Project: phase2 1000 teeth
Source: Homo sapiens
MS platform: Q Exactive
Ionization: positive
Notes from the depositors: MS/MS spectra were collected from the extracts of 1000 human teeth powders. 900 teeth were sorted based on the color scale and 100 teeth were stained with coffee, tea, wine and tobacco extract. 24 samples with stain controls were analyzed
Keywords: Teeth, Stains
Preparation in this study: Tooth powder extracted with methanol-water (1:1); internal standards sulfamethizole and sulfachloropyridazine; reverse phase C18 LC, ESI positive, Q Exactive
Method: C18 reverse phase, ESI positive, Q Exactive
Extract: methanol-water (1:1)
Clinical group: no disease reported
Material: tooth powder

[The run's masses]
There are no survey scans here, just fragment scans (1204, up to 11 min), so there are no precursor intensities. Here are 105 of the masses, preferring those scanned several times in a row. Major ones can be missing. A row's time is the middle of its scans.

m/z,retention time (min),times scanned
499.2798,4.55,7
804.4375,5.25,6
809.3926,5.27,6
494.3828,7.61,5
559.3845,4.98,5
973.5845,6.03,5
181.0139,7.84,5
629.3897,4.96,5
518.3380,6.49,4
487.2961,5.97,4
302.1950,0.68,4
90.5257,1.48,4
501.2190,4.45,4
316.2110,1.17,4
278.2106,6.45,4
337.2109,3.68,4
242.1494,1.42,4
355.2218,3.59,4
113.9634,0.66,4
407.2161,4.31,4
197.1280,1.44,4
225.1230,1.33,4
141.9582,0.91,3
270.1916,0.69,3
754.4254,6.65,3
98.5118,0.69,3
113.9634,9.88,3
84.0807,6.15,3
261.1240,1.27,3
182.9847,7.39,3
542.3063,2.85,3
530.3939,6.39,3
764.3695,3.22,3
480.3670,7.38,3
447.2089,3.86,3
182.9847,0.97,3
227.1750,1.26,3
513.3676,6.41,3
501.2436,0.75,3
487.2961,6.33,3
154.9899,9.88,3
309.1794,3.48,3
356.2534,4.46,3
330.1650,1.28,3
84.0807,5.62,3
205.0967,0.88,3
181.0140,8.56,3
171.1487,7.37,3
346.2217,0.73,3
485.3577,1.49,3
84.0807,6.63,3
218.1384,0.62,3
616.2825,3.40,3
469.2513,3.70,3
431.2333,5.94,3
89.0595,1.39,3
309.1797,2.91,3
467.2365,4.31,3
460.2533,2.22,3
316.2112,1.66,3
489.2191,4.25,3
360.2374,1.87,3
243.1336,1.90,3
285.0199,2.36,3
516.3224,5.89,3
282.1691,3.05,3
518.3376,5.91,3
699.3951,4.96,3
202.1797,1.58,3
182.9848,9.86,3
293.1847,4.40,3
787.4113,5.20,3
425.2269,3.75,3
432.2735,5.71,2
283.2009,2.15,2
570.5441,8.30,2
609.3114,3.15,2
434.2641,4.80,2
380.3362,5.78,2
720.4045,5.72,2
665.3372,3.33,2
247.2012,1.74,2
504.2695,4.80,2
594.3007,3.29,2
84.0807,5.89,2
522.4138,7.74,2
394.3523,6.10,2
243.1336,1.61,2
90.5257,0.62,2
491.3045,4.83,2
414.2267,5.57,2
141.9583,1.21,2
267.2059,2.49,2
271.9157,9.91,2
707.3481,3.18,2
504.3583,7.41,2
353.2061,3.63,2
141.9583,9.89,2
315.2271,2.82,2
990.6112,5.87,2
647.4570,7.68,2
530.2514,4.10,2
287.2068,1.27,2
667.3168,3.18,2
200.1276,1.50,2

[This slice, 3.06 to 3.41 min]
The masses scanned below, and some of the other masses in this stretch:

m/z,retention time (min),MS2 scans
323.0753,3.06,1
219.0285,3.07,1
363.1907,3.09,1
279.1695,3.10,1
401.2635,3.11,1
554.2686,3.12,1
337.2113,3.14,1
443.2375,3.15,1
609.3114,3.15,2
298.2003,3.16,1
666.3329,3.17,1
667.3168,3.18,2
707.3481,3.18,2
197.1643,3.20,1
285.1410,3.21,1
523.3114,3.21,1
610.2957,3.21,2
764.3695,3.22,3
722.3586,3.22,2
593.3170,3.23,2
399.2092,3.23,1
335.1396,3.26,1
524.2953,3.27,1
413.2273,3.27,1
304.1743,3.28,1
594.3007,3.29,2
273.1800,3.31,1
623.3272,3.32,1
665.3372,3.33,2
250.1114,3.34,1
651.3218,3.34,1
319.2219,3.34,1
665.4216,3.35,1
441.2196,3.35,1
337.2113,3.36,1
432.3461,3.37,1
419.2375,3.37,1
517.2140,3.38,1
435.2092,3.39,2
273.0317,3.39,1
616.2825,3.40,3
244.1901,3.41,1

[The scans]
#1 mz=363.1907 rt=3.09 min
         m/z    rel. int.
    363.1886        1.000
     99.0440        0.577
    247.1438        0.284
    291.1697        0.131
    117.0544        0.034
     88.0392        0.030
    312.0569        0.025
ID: Assigned ions: 291.1697 C16H23N2O3+, 247.1438 C14H19N2O2+, 117.0544 C5H9O3+, 99.0440 C5H7O2+. Likely formula C19H26N2O5 ([M+H]+, ion C19H27N2O5+).

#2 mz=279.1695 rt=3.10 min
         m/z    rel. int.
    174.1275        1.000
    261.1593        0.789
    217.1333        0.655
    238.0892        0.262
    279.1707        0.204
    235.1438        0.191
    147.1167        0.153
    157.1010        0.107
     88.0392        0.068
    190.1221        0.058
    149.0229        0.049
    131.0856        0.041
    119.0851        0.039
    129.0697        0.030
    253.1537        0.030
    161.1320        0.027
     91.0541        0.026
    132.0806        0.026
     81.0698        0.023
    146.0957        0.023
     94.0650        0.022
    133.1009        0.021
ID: Assigned ions: 261.1593 C15H21N2O2+, 174.1275 C12H16N+. The ion is C15H23N2O3+.

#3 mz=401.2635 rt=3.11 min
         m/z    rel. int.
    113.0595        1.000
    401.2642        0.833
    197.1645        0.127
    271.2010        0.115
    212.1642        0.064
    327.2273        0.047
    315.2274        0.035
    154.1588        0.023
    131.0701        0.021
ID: Assigned ions: 271.2010 C14H27N2O3+, 212.1642 C12H22NO2+, 197.1645 C11H21N2O+, 113.0595 C6H9O2+. Likely formula C20H36N2O6 ([M+H]+, ion C20H37N2O6+).

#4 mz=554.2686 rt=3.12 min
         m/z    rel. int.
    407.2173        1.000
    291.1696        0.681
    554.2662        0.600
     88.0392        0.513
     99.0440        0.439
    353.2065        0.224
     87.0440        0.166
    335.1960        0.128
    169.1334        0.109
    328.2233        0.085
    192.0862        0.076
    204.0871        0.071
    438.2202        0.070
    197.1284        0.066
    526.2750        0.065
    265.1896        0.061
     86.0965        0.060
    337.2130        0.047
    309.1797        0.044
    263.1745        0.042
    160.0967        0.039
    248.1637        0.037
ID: Fragments with one fitting formula: 169.1334 C9H17N2O+, 99.0440 C5H7O2+, 88.0392 C3H6NO2+, 87.0440 C4H7O2+, 86.0965 C5H12N+. Formula candidates: C26H40N3O10+ 0.39.

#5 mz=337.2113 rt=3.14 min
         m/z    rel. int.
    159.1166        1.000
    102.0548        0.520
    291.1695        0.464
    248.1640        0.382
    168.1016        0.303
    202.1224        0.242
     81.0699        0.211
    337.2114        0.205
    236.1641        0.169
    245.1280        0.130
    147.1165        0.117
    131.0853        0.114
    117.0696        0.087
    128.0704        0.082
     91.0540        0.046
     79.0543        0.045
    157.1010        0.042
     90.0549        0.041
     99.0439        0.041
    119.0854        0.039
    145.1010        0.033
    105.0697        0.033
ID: Precursor loses C2H6O to 291.1695. Assigned ions: 291.1695 C16H23N2O3+, 248.1640 C15H22NO2+, 159.1166 C12H15+, 102.0548 C4H8NO2+. Likely formula C18H28N2O4 ([M+H]+, ion C18H29N2O4+).

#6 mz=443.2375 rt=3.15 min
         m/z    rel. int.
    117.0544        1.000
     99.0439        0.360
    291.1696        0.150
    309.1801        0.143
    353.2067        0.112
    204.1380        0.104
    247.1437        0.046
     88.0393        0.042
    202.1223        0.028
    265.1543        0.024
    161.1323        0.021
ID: Formula candidates: C21H35N2O8+ 0.73. If C21H35N2O8+: fragment formulas: 353.2067 C18H29N2O5+, 309.1801 C16H25N2O4+, 291.1696 C16H23N2O3+, 204.1380 C13H18NO+, 117.0544 C5H9O3+, 99.0439 C5H7O2+.

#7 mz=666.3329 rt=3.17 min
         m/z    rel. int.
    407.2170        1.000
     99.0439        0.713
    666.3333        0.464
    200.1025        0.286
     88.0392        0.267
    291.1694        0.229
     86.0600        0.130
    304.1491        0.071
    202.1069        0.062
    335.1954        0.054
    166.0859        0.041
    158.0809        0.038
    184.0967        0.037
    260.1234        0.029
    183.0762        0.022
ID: Fragments with one fitting formula: 99.0439 C5H7O2+, 88.0392 C3H6NO2+, 86.0600 C4H8NO+.

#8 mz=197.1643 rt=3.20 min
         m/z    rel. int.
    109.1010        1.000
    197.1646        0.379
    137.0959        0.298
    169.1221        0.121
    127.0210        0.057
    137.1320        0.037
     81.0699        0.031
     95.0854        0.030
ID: Peaks explained: 137.0959 C9H13O+, 109.1010 C8H13+. The ion is C11H21N2O+.
Candidates for C11H20N2O [M+H]+, with the chance of each: (1,7,7-trimethyl-2-bicyclo[2.2.1]heptanyl)urea, CC1(C)C2CCC1(C)C(NC(N)=O)C2 (0.07); CC(C)=CCCC(C)=CCNC(N)=O (in silico) (0.06); not listed (0.87)

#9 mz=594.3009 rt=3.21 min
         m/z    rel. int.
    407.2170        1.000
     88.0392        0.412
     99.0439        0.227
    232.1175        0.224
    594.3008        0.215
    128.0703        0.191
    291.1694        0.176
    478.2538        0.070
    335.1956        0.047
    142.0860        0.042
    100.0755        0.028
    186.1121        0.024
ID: Likely formula C29H43N3O10 ([M+H]+, ion C29H44N3O10+). This ion alone may not settle the call.

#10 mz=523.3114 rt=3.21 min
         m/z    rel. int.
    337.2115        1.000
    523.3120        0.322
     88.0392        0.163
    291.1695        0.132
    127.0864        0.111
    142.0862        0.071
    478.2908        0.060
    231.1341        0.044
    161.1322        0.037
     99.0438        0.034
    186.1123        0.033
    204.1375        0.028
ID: Fragments with one fitting formula: 142.0862 C7H12NO2+, 127.0864 C6H11N2O+, 88.0392 C3H6NO2+. Formula candidates: C26H43N4O7+ 0.31.

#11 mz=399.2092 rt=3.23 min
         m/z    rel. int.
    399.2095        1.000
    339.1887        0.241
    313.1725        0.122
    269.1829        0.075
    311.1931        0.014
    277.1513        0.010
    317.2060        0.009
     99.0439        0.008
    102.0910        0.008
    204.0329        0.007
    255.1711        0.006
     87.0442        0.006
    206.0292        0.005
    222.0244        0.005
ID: Fragment formulas: 339.1887 C15H28N2NaO5+, 313.1725 C13H26N2NaO5+. Likely formula C17H32N2O7 ([M+Na]+, ion C17H32N2NaO7+).

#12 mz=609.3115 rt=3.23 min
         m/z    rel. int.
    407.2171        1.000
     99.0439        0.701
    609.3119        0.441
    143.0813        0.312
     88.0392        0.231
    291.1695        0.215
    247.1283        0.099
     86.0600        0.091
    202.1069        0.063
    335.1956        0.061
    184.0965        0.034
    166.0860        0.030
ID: Fragments with one fitting formula: 143.0813 C6H11N2O2+, 99.0439 C5H7O2+, 88.0392 C3H6NO2+, 86.0600 C4H8NO+. Formula candidates: C29H45N4O10+ 0.10.

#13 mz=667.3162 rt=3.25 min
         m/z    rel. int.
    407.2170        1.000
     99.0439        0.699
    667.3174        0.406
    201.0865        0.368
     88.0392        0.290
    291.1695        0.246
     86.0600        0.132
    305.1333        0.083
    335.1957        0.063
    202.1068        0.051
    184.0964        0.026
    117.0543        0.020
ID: Fragments with one fitting formula: 99.0439 C5H7O2+, 88.0392 C3H6NO2+, 86.0600 C4H8NO+.

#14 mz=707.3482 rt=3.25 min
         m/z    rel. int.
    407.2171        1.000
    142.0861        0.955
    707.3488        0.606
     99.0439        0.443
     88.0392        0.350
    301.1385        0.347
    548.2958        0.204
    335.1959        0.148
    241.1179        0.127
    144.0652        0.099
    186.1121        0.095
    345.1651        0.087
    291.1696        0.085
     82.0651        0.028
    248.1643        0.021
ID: Fragments with one fitting formula: 144.0652 C6H10NO3+, 142.0861 C7H12NO2+, 99.0439 C5H7O2+, 88.0392 C3H6NO2+.

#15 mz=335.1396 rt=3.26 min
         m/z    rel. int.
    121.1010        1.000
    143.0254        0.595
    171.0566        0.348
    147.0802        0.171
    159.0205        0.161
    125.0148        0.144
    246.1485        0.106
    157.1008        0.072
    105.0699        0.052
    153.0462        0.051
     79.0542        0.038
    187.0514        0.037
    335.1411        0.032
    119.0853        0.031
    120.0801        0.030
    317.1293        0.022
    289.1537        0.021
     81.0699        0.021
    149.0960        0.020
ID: Fragments with one fitting formula: 157.1008 C12H13+, 121.1010 C9H13+, 105.0699 C8H9+.

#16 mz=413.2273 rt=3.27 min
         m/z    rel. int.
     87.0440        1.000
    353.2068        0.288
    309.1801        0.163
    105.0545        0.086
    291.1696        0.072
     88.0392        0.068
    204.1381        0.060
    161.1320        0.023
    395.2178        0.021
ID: Assigned ions: 353.2068 C18H29N2O5+, 309.1801 C16H25N2O4+, 105.0545 C4H9O3+, 87.0440 C4H7O2+. Likely formula C20H32N2O7 ([M+H]+, ion C20H33N2O7+).

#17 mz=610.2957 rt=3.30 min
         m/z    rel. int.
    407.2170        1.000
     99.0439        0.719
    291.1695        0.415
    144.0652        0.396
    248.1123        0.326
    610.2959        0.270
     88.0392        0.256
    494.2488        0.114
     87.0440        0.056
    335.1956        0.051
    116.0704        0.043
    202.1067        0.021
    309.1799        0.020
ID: Precursor loses C8H13NO5 to 407.2170. Fragments with one fitting formula: 144.0652 C6H10NO3+, 99.0439 C5H7O2+, 88.0392 C3H6NO2+, 87.0440 C4H7O2+. Formula candidates: C29H44N3O11+ 0.21.

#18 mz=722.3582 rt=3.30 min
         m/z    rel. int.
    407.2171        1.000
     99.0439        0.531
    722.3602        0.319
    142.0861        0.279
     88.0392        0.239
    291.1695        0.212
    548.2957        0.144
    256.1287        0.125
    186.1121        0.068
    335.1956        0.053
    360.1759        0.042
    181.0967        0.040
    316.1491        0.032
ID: Fragments with one fitting formula: 142.0861 C7H12NO2+, 99.0439 C5H7O2+, 88.0392 C3H6NO2+.

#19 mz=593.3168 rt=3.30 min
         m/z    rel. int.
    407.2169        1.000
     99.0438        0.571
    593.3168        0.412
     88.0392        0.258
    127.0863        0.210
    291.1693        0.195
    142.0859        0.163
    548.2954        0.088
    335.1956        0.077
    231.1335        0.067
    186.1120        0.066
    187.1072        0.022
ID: Fragments with one fitting formula: 142.0859 C7H12NO2+, 127.0863 C6H11N2O+, 99.0438 C5H7O2+, 88.0392 C3H6NO2+. Formula candidates: C29H45N4O9+ 0.16.

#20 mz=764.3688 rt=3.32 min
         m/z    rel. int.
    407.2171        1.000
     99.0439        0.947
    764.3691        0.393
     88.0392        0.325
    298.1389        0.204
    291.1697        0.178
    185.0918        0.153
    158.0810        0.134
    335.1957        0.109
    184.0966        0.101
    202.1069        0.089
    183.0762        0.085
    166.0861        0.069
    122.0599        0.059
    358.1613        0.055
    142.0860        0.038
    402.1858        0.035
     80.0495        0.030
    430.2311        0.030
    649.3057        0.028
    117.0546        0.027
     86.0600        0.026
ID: Fragments with one fitting formula: 158.0810 C7H12NO3+, 122.0599 C7H8NO+, 99.0439 C5H7O2+, 88.0392 C3H6NO2+.

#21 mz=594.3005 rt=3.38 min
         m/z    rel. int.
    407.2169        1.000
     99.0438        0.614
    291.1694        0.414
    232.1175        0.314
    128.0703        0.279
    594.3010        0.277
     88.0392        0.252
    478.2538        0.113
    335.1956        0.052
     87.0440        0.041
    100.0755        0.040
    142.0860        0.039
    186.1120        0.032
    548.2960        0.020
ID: Likely formula C29H43N3O10 ([M+H]+, ion C29H44N3O10+). This ion alone may not settle the call.

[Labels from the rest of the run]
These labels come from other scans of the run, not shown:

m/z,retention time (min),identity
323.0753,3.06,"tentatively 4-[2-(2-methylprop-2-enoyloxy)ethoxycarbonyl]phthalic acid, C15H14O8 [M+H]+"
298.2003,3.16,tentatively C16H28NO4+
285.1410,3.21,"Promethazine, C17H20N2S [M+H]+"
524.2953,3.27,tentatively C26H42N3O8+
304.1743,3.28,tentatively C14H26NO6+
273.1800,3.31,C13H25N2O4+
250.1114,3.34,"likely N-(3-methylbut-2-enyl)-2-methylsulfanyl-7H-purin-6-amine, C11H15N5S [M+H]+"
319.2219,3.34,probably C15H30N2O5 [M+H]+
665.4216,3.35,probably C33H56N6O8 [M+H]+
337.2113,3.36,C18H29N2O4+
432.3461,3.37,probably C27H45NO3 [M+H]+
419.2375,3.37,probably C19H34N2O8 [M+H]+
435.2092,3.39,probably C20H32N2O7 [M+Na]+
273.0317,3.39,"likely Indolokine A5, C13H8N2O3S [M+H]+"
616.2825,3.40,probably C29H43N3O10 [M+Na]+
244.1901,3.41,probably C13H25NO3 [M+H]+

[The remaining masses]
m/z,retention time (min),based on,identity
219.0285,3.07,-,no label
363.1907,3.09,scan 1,probably C19H26N2O5 [M+H]+
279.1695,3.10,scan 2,C15H23N2O3+
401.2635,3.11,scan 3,probably C20H36N2O6 [M+H]+
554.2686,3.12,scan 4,no label
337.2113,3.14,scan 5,probably C18H28N2O4 [M+H]+
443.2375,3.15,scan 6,no label
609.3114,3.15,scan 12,no label
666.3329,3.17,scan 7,no label
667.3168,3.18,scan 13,no label
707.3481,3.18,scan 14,no label
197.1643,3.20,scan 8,C11H21N2O+
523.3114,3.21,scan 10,no label
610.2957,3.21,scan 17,no label
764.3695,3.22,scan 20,no label
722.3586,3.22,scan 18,no label
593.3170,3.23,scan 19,no label
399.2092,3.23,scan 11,probably C17H32N2O7 [M+Na]+
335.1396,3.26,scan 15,no label
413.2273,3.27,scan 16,probably C20H32N2O7 [M+H]+
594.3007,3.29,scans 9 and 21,probably C29H43N3O10 [M+H]+
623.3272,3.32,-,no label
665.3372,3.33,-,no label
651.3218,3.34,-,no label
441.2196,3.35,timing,probably [M+Na]+ of the molecule that gives 419.2375 (C19H34N2O8)
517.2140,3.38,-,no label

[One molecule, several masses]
- At 3.37 min, 2 masses probably come from one molecule, C19H34N2O8: 419.2375 [M+H]+ and 441.2196 [M+Na]+.